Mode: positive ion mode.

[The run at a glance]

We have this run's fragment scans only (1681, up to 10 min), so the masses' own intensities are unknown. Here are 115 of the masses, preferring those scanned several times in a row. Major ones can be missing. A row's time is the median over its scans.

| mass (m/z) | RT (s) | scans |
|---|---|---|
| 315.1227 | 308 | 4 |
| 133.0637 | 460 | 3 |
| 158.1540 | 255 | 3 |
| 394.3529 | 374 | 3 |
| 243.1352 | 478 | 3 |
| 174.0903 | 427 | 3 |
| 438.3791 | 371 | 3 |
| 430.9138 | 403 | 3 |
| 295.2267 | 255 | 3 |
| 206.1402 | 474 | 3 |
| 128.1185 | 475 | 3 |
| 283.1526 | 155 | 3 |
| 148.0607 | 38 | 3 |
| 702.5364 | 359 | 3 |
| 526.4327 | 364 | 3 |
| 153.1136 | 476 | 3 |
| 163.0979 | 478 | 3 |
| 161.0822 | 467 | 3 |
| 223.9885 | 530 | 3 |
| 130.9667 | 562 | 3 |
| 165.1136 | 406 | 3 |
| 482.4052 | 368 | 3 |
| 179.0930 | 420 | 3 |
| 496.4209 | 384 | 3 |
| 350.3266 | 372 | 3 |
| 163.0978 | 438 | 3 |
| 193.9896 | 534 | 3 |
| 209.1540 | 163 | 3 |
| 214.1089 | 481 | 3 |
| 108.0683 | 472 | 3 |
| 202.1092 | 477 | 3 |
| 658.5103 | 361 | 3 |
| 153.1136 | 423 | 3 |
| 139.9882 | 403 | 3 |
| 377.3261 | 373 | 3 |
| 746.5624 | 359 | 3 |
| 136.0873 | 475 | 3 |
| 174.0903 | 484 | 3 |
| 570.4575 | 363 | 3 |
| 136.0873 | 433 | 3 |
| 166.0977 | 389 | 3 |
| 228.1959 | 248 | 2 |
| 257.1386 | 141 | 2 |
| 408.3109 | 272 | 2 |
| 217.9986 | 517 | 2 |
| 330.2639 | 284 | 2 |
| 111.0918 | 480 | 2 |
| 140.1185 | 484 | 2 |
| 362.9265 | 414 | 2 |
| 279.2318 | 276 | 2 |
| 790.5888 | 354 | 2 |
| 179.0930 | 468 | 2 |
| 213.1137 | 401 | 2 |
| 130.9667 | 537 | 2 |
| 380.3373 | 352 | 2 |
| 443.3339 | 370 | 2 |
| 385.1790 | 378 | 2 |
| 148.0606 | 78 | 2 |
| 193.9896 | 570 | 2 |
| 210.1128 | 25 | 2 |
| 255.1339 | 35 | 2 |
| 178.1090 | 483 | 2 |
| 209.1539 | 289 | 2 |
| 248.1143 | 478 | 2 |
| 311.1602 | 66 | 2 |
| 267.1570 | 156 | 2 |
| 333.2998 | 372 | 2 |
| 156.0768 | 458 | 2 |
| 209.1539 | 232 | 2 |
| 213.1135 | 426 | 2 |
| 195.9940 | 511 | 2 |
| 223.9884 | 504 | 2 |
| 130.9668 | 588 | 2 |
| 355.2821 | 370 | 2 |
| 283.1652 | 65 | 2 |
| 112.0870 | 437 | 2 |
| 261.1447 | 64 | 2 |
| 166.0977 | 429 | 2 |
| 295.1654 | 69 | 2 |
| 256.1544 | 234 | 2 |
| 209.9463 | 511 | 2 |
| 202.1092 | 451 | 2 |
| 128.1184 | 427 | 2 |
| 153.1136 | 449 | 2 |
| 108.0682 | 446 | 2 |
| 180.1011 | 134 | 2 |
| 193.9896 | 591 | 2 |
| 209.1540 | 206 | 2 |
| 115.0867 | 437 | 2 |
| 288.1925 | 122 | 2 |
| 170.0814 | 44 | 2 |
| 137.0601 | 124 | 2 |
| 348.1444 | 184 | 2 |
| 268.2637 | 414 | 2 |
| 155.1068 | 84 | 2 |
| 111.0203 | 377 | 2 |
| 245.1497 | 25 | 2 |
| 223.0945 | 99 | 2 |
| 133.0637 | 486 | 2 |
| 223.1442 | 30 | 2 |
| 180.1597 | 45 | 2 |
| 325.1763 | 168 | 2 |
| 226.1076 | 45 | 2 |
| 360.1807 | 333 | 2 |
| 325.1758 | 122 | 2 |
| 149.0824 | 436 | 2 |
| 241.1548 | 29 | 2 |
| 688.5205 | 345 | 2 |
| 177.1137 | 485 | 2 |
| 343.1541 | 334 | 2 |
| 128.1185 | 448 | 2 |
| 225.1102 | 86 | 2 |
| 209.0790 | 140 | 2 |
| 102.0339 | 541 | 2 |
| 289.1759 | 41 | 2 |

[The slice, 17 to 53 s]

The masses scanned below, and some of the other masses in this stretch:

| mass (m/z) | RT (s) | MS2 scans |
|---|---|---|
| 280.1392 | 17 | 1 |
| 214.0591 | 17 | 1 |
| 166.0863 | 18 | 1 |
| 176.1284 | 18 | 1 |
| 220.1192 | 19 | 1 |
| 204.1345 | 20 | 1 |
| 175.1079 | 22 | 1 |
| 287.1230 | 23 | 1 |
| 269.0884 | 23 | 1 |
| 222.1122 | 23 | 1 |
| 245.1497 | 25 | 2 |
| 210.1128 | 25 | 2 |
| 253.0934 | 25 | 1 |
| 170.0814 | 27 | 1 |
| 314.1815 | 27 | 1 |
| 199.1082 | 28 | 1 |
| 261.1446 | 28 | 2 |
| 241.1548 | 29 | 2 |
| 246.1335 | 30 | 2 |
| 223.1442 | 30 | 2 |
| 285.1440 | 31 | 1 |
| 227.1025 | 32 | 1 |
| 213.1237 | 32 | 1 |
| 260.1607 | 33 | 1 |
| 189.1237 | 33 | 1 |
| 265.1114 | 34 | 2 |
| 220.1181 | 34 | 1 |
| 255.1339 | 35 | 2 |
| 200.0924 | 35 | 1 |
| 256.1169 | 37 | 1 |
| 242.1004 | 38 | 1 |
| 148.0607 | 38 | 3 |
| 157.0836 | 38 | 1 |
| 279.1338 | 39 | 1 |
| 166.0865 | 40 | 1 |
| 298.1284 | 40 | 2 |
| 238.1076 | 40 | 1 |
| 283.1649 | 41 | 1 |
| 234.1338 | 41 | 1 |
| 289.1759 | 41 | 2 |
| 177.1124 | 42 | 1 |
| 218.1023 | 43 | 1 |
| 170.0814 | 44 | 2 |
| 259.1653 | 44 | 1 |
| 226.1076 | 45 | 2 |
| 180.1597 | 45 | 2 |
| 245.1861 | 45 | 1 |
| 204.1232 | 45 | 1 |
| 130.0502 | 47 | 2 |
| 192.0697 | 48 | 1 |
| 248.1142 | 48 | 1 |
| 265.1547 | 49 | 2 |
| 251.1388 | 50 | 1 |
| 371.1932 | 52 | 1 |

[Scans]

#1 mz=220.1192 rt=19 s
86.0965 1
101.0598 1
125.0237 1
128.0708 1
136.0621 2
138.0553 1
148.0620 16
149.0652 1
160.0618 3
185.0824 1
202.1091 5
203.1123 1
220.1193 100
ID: Zeatin, CC(=CCNc1nc[nH]c2ncnc1-2)CO; C10H13N5O, [M+H]+. No standard was run. Confidence 0.90. Likely class: Imidazopyrimidines.
Annotated peaks:
220.1193 = precursor
202.1091 = C10H12N5+ (H2O lost)
185.0824 = C10H9N4+ (H2O + NH3 lost)
160.0618 = C7H6N5+ (C3H8O lost)
148.0620 = C6H6N5+ (piece *CNc1nc[nH]c2ncnc1-2)
136.0621 = C5H6N5+ protonated adenine
Ranked candidates for C10H13N5O [M+H]+:
Zeatin, CC(=CCNc1nc[nH]c2ncnc1-2)CO 0.90
something else 0.10

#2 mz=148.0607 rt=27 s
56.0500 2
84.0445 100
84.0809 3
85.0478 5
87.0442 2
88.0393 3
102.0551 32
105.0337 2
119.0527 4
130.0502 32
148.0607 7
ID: [M+H]+, C5H9NO4, NC(CCC(=O)O)C(=O)O, glutamic acid [level 2].
Annotated peaks:
148.0607 = precursor
130.0502 = C5H8NO3+ (H2O lost)
102.0551 = C4H8NO2+ (CH2O2 lost)
84.0445 = C4H6NO+ (CH2O2 + H2O lost)
56.0500 = C3H6N+ (C2H4O4 lost)

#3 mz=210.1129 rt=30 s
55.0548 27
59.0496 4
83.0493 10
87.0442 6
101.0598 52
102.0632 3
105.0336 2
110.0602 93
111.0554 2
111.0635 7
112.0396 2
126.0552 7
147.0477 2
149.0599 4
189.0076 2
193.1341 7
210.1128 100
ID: Ion formula C11H16NO3+; adduct and structure open. Confidence 0.99.
Annotated peaks:
210.1128 = precursor
126.0552 = C6H8NO2+ (C5H8O lost)
110.0602 = C6H8NO+
101.0598 = C5H9O2+
87.0442 = C4H7O2+
83.0493 = C5H7O+
59.0496 = C3H7O+
55.0548 = C4H7+
Ranked candidates for C11H15NO3 [M+H]+:
5-(4-methyl-2-oxo-1-pyridinyl)pentanoic acid, Cc1ccn(CCCCC(=O)O)c(=O)c1 0.06
5-(3-methyl-2-oxo-1-pyridinyl)pentanoic acid, Cc1cccn(CCCCC(=O)O)c1=O 0.04
something else 0.90

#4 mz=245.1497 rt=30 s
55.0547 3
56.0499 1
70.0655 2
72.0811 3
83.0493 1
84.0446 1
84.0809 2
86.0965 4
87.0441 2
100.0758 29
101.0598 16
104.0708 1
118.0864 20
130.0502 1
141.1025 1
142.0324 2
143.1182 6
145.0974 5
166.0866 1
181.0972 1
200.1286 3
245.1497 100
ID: Ion formula C11H21N2O4+; adduct and structure open. Confidence 0.99. Likely class: Carboxylic acids and derivatives.
Annotated peaks:
245.1497 = precursor
200.1286 = C10H18NO3+ (CH3NO lost)
166.0866 = C9H12NO2+
145.0974 = C6H13N2O2+
143.1182 = C7H15N2O+
118.0864 = C5H12NO2+
104.0708 = C4H10NO2+
101.0598 = C5H9O2+
100.0758 = C5H10NO+
87.0441 = C4H7O2+
86.0965 = C5H12N+
84.0809 = C5H10N+
84.0446 = C4H6NO+
83.0493 = C5H7O+
72.0811 = C4H10N+
70.0655 = C4H8N+
56.0499 = C3H6N+
55.0547 = C4H7+

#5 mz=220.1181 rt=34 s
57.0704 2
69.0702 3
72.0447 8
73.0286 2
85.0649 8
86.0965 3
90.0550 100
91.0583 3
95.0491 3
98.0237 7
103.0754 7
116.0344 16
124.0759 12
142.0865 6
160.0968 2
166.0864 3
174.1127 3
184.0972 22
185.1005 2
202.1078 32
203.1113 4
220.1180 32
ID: C9H17NO5, seen as [M+H]+. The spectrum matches pantothenic acid, CC(C)(CO)C(O)C(=O)NCCC(=O)O (MSI level 2).
Annotated peaks:
220.1180 = precursor
202.1078 = C9H16NO4+ (H2O lost)
184.0972 = C9H14NO3+ (2 H2O lost)
174.1127 = C8H16NO3+ (CH2O2 lost)
166.0864 = C9H12NO2+ (3 H2O lost)
160.0968 = C7H14NO3+ (piece *CNC(=O)C(O)C(C)(C)CO)
142.0865 = C7H12NO2+ (C2H6O3 lost)
124.0759 = C7H10NO+
116.0344 = C4H6NO3+ (piece *C(=O)NCCC(=O)O)
103.0754 = C5H11O2+ (piece *C(O)C(C)(C)CO)
98.0237 = C4H4NO2+
95.0491 = C6H7O+
90.0550 = C3H8NO2+
86.0965 = C5H12N+
85.0649 = C5H9O+
73.0286 = C3H5O2+
72.0447 = C3H6NO+
69.0702 = C5H9+
57.0704 = C4H9+

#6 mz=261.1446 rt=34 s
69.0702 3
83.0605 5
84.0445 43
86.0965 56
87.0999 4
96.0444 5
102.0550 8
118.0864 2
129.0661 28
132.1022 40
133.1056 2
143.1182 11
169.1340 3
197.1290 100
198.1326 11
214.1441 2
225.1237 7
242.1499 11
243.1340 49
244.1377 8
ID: Ion C11H21N2O5+, likely [M+H]+ of C11H20N2O5; structure open. Confidence 0.98.
Annotated peaks:
243.1340 = C11H19N2O4+ (H2O lost)
225.1237 = C11H17N2O3+ (2 H2O lost)
197.1290 = C10H17N2O2+ (CH2O2 + H2O lost)
143.1182 = C7H15N2O+
132.1022 = C6H14NO2+
129.0661 = C5H9N2O2+
102.0550 = C4H8NO2+
96.0444 = C5H6NO+
86.0965 = C5H12N+
84.0445 = C4H6NO+
83.0605 = C4H7N2+
Ranked candidates for C11H20N2O5 [M+H]+:
glutamylisoleucine, CCC(C)C(NC(=O)C(N)CCC(=O)O)C(=O)O 0.43
Glu-Leu, CC(C)CC(NC(=O)C(N)CCC(=O)O)C(=O)O 0.03
gamma-Glu-Ile, CCC(C)C(NC(=O)CCC(N)C(=O)O)C(=O)O 0.03
something else 0.51

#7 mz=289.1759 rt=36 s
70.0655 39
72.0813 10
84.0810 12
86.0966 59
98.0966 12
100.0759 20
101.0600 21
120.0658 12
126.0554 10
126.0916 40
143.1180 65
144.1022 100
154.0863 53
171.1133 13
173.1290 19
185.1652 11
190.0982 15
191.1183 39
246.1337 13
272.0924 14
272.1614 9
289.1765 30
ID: Ion C13H25N2O5+, likely [M+H]+ of C13H24N2O5; structure open. This scan alone may not settle the call. Confidence 0.71.
Annotated peaks:
289.1765 = precursor
246.1337 = C11H20NO5+ (C2H5N lost)
191.1183 = C11H15N2O+
190.0982 = C12H14O2+•
185.1652 = C10H21N2O+
173.1290 = C8H17N2O2+
171.1133 = C8H15N2O2+
154.0863 = C8H12NO2+
144.1022 = C7H14NO2+
143.1180 = C7H15N2O+
126.0916 = C7H12NO+
126.0554 = C6H8NO2+
120.0658 = C4H10NO3+
101.0600 = C5H9O2+
100.0759 = C5H10NO+
98.0966 = C6H12N+
86.0966 = C5H12N+
84.0810 = C5H10N+
72.0813 = C4H10N+
70.0655 = C4H8N+

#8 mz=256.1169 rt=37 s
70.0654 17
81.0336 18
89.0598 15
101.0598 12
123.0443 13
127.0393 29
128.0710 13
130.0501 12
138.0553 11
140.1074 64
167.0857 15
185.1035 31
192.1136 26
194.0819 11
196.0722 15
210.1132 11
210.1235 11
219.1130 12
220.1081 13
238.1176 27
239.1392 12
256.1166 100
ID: Low-mass fragments fit 140.1074 C8H14NO+, 138.0553 C7H8NO2+, 130.0501 C5H8NO3+, 128.0710 C6H10NO2+, 127.0393 C6H7O3+, 123.0443 C7H7O2+, 101.0598 C5H9O2+, 89.0598 C4H9O2+, 81.0336 C5H5O+, 70.0654 C4H8N+. No confident formula. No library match.

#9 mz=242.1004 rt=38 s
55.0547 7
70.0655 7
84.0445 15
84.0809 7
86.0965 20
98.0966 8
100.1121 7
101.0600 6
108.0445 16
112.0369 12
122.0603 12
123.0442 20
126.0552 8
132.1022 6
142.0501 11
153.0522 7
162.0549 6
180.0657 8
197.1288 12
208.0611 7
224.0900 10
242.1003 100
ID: Appears at about the same time as scan 5, and the two masses fit one molecule, C9H17NO5, as [M+H]+ there and [M+Na]+ here. [M+Na]+ of C9H17NO5; best candidate, uncertain: pantothenic acid, CC(C)(CO)C(O)C(=O)NCCC(=O)O. This scan alone may not settle the call. Confidence 0.53.
Annotated peaks:
242.1003 = precursor
224.0900 = C9H15NNaO4+ (H2O lost)
153.0522 = C6H10NaO3+ (C3H7NO2 lost)
142.0501 = C6H8NO3+
132.1022 = C6H14NO2+
126.0552 = C6H8NO2+
123.0442 = C7H7O2+
122.0603 = C7H8NO+
112.0369 = C3H7NNaO2+
108.0445 = C6H6NO+
101.0600 = C5H9O2+
100.1121 = C6H14N+
98.0966 = C6H12N+
86.0965 = C5H12N+
84.0809 = C5H10N+
84.0445 = C4H6NO+
70.0655 = C4H8N+
55.0547 = C4H7+
Ranked candidates for C9H17NO5 [M+Na]+:
pantothenic acid, CC(C)(CO)C(O)C(=O)NCCC(=O)O 0.53
something else 0.47

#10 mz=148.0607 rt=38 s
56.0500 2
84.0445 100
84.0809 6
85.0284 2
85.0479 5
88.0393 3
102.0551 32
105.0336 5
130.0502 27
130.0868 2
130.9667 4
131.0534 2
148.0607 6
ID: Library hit: glutamic acid; C5H9NO4; [M+H]+; NC(CCC(=O)O)C(=O)O.
Annotated peaks:
148.0607 = precursor
130.0502 = C5H8NO3+ (H2O lost)
102.0551 = C4H8NO2+ (CH2O2 lost)
85.0284 = C4H5O2+ (CH5NO2 lost)
84.0445 = C4H6NO+ (CH2O2 + H2O lost)
56.0500 = C3H6N+ (C2H4O4 lost)

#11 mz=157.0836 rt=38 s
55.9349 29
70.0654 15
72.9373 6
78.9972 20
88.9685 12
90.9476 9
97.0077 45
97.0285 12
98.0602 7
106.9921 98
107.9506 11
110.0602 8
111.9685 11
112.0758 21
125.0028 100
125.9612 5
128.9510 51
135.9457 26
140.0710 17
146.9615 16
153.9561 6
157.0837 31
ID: Low-mass fragments fit 112.0758 C6H10NO+, 110.0602 C6H8NO+, 98.0602 C5H8NO+, 97.0285 C5H5O2+. No confident formula. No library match.

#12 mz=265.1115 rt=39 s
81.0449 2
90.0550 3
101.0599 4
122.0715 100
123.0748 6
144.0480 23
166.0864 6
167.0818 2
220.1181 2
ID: Ion formula C12H17N4OS+; adduct and structure open. Confidence 1.00. Likely class: Diazines.
Annotated peaks:
144.0480 = C6H10NOS+
122.0715 = C6H8N3+

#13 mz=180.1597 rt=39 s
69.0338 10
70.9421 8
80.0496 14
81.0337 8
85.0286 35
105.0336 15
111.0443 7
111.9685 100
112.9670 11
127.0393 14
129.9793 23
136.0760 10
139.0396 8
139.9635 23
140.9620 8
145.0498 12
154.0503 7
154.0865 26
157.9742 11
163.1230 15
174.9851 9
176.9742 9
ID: Likely inorganic or metal-containing ion. This scan alone may not settle the call. Confidence 0.78.

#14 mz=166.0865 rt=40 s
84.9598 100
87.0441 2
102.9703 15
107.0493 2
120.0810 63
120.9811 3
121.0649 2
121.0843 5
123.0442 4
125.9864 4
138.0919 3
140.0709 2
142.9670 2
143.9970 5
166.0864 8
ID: Likely Phenylalanine, NC(Cc1ccccc1)C(=O)O (C9H11NO2, [M+H]+). Some main peaks are unassigned, so the spectrum may be mixed.

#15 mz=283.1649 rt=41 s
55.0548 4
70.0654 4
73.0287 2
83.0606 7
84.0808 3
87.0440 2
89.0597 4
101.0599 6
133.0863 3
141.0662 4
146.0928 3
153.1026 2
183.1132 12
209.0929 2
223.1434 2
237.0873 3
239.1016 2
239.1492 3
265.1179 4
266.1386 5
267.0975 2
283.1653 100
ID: Ion formula probably C14H23N2O4+. This scan alone may not settle the call. Confidence 0.77.
Annotated peaks:
283.1653 = precursor
266.1386 = C14H20NO4+ (NH3 lost)
209.0929 = C10H13N2O3+ (C4H10O lost)
183.1132 = C9H15N2O2+
153.1026 = C8H13N2O+
141.0662 = C6H9N2O2+
101.0599 = C5H9O2+
87.0440 = C4H7O2+
84.0808 = C5H10N+
83.0606 = C4H7N2+
73.0287 = C3H5O2+
70.0654 = C4H8N+
55.0548 = C4H7+

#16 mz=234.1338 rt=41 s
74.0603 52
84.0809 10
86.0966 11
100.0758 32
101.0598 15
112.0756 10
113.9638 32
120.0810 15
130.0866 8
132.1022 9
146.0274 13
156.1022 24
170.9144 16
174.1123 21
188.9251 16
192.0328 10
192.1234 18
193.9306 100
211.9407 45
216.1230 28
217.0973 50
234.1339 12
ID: Ion formula probably C10H20NO5+.

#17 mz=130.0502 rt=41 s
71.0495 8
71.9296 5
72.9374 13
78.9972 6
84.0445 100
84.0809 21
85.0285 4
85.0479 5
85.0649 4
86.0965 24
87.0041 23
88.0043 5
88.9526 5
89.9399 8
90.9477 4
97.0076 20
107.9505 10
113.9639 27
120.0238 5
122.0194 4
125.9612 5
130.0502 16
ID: Ion formula C5H8NO3+; adduct and structure open. Possibly formed in the source. Some main peaks are unassigned, so the spectrum may be mixed.

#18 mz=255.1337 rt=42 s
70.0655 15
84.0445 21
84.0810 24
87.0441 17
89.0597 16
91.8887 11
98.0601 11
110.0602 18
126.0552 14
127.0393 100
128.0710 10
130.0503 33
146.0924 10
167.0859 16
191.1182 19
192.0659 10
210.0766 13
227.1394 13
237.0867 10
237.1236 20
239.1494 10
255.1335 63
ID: Ion formula probably C12H19N2O4+. Confidence 0.64.
Annotated peaks:
255.1335 = precursor
237.1236 = C12H17N2O3+ (H2O lost)
227.1394 = C11H19N2O3+ (CO lost)
210.0766 = C10H12NO4+ (C2H7N lost)
192.0659 = C10H10NO3+
191.1182 = C11H15N2O+ (CH2O2 + H2O lost)
130.0503 = C5H8NO3+
128.0710 = C6H10NO2+
127.0393 = C6H7O3+
126.0552 = C6H8NO2+
110.0602 = C6H8NO+
98.0601 = C5H8NO+
89.0597 = C4H9O2+
87.0441 = C4H7O2+
84.0810 = C5H10N+
84.0445 = C4H6NO+
70.0655 = C4H8N+
Ranked candidates for C12H18N2O4 [M+H]+:
Pyridosine, Cc1cc(=O)c(O)cn1CCCCC(N)C(=O)O 0.06
Furosine, NC(CCCCNCC(=O)c1ccco1)C(=O)O 0.05
CC(C(=O)O)=C(C)C(=O)NC1CCCCNC1=O 0.05
something else 0.84

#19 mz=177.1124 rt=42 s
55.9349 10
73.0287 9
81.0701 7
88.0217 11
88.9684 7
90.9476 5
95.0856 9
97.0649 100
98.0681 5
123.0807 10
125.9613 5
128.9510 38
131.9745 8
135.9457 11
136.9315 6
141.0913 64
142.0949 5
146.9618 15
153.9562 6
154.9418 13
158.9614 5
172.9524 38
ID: Ion C8H17O4+, likely [M+H]+ of C8H16O4; structure open. Confidence 0.90.
Annotated peaks:
141.0913 = C8H13O2+ (2 H2O lost)
123.0807 = C8H11O+ (3 H2O lost)
97.0649 = C6H9O+
95.0856 = C7H11+
81.0701 = C6H9+
73.0287 = C3H5O2+
Ranked candidates for C8H16O4 [M+H]+:
CC(O)C1(O)CCC(O)OC1C (in silico) 0.18
2,3-Dihydropyrenophorolic acid, CC(O)CCC(O)CCC(=O)O 0.04
something else 0.78

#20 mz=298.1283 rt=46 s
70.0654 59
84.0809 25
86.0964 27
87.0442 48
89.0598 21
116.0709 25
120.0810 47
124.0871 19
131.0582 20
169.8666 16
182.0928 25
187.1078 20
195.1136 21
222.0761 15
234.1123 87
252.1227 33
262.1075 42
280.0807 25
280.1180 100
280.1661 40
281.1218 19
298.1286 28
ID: Ion formula probably C14H20NO6+. Confidence 0.88.
Annotated peaks:
298.1286 = precursor
280.1180 = C14H18NO5+ (H2O lost)
262.1075 = C14H16NO4+ (2 H2O lost)
252.1227 = C13H18NO4+ (CH2O2 lost)
234.1123 = C13H16NO3+ (CH2O2 + H2O lost)
222.0761 = C11H12NO4+ (C3H8O2 lost)
120.0810 = C8H10N+
116.0709 = C5H10NO2+
89.0598 = C4H9O2+
87.0442 = C4H7O2+
86.0964 = C5H12N+
84.0809 = C5H10N+
70.0654 = C4H8N+

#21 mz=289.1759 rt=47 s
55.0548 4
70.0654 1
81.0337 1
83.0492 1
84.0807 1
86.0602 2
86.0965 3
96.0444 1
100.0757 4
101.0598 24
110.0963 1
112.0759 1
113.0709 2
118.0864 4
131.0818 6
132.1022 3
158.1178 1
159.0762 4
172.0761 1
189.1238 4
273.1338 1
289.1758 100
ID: Ion formula C13H25N2O5+; adduct and structure open. Confidence 1.00.
Annotated peaks:
289.1758 = precursor
189.1238 = C8H17N2O3+
172.0761 = C11H10NO+
159.0762 = C6H11N2O3+
158.1178 = C8H16NO2+
132.1022 = C6H14NO2+
131.0818 = C5H11N2O2+
118.0864 = C5H12NO2+
113.0709 = C5H9N2O+
112.0759 = C6H10NO+
110.0963 = C7H12N+
101.0598 = C5H9O2+
100.0757 = C5H10NO+
86.0965 = C5H12N+
86.0602 = C4H8NO+
84.0807 = C5H10N+
83.0492 = C5H7O+
81.0337 = C5H5O+
70.0654 = C4H8N+
55.0548 = C4H7+

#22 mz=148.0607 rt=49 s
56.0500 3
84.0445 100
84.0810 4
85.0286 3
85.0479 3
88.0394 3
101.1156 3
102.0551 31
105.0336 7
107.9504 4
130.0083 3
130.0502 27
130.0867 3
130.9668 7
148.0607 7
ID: [M+H]+ of glutamic acid (C5H9NO4); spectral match. NC(CCC(=O)O)C(=O)O.
Annotated peaks:
148.0607 = precursor
130.0502 = C5H8NO3+ (H2O lost)
102.0551 = C4H8NO2+ (CH2O2 lost)
85.0286 = C4H5O2+ (CH5NO2 lost)
84.0445 = C4H6NO+ (CH2O2 + H2O lost)
56.0500 = C3H6N+ (C2H4O4 lost)

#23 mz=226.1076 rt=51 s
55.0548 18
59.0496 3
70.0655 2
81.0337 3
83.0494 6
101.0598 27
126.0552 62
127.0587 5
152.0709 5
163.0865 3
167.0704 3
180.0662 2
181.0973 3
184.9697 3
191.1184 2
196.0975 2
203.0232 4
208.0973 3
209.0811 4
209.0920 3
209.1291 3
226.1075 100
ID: Ion C11H16NO4+, likely [M+H]+ of C11H15NO4; structure open. Confidence 0.90.
Annotated peaks:
226.1075 = precursor
209.0811 = C11H13O4+ (NH3 lost)
208.0973 = C11H14NO3+ (H2O lost)
167.0704 = C9H11O3+ (C2H5NO lost)
152.0709 = C8H10NO2+ (C3H6O2 lost)
126.0552 = C6H8NO2+
101.0598 = C5H9O2+
83.0494 = C5H7O+
81.0337 = C5H5O+
59.0496 = C3H7O+
55.0548 = C4H7+
Ranked candidates for C11H15NO4 [M+H]+:
5-(3-hydroxy-2-methyl-4-oxo-1-pyridinyl)pentanoic acid, Cc1c(O)c(=O)ccn1CCCCC(=O)O 0.17
Cc1cc(O)cc(=O)n1CCCCC(=O)O (in silico) 0.06
something else 0.77

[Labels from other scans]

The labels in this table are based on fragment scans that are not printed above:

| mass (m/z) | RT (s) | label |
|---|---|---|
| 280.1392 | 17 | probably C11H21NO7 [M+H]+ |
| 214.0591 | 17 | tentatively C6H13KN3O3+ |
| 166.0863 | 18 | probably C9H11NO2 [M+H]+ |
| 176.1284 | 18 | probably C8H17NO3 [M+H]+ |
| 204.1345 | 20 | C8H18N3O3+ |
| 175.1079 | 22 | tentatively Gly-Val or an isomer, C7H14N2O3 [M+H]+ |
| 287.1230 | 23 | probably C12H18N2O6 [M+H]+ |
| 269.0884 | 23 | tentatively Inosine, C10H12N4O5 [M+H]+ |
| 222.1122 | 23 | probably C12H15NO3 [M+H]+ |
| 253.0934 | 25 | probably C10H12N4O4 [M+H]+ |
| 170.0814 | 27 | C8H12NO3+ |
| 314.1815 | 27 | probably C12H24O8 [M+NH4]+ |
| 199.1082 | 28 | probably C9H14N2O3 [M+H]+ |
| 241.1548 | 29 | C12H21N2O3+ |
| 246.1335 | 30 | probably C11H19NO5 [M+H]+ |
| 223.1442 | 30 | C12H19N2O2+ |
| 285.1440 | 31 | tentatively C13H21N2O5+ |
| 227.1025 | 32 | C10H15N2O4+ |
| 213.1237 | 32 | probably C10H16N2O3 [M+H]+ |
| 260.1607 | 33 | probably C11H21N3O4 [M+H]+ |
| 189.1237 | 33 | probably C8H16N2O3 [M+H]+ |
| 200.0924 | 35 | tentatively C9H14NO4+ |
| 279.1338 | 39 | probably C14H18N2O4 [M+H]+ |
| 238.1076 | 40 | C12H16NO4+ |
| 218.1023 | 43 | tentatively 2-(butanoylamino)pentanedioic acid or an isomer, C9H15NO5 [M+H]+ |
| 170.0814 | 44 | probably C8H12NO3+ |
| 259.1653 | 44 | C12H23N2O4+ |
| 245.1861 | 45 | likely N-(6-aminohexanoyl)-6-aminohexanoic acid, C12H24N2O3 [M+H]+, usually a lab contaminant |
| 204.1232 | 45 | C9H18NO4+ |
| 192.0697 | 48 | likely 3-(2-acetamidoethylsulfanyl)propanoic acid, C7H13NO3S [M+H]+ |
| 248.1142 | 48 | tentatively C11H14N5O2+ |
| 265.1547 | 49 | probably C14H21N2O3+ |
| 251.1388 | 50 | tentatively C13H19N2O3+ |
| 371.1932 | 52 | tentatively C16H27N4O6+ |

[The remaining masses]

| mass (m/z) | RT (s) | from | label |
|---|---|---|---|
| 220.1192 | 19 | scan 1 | Zeatin, C10H13N5O [M+H]+ |
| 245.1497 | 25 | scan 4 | C11H21N2O4+ |
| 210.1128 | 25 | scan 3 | C11H16NO3+ |
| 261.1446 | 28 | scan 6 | probably C11H20N2O5 [M+H]+ |
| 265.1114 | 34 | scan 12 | C12H17N4OS+ |
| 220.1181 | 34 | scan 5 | putatively pantothenic acid, C9H17NO5 [M+H]+ |
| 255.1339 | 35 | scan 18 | tentatively C12H19N2O4+ |
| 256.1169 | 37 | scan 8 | not assigned |
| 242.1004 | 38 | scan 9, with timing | probably [M+Na]+ of the molecule that gives 220.1181 (putatively pantothenic acid) |
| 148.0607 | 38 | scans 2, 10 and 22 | putatively glutamic acid, C5H9NO4 [M+H]+ |
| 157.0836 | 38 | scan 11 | not assigned |
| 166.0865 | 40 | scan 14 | likely Phenylalanine, C9H11NO2 [M+H]+ (the spectrum may be mixed) |
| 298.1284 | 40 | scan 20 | tentatively C14H20NO6+ |
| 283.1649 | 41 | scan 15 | tentatively C14H23N2O4+ |
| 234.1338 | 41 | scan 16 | tentatively C10H20NO5+ |
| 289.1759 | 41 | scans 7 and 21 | probably C13H24N2O5 [M+H]+ |
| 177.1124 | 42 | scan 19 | probably C8H16O4 [M+H]+ |
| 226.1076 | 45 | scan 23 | probably C11H15NO4 [M+H]+ |
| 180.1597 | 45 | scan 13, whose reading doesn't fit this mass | not assigned |
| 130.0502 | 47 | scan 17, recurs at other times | probably C5H8NO3+ (the spectrum may be mixed) (perhaps background, or a peak's tail) |

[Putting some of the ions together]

- At 34 s, 2 masses probably come from one molecule, putatively pantothenic acid (C9H17NO5): 220.1181 [M+H]+ and 242.1004 [M+Na]+.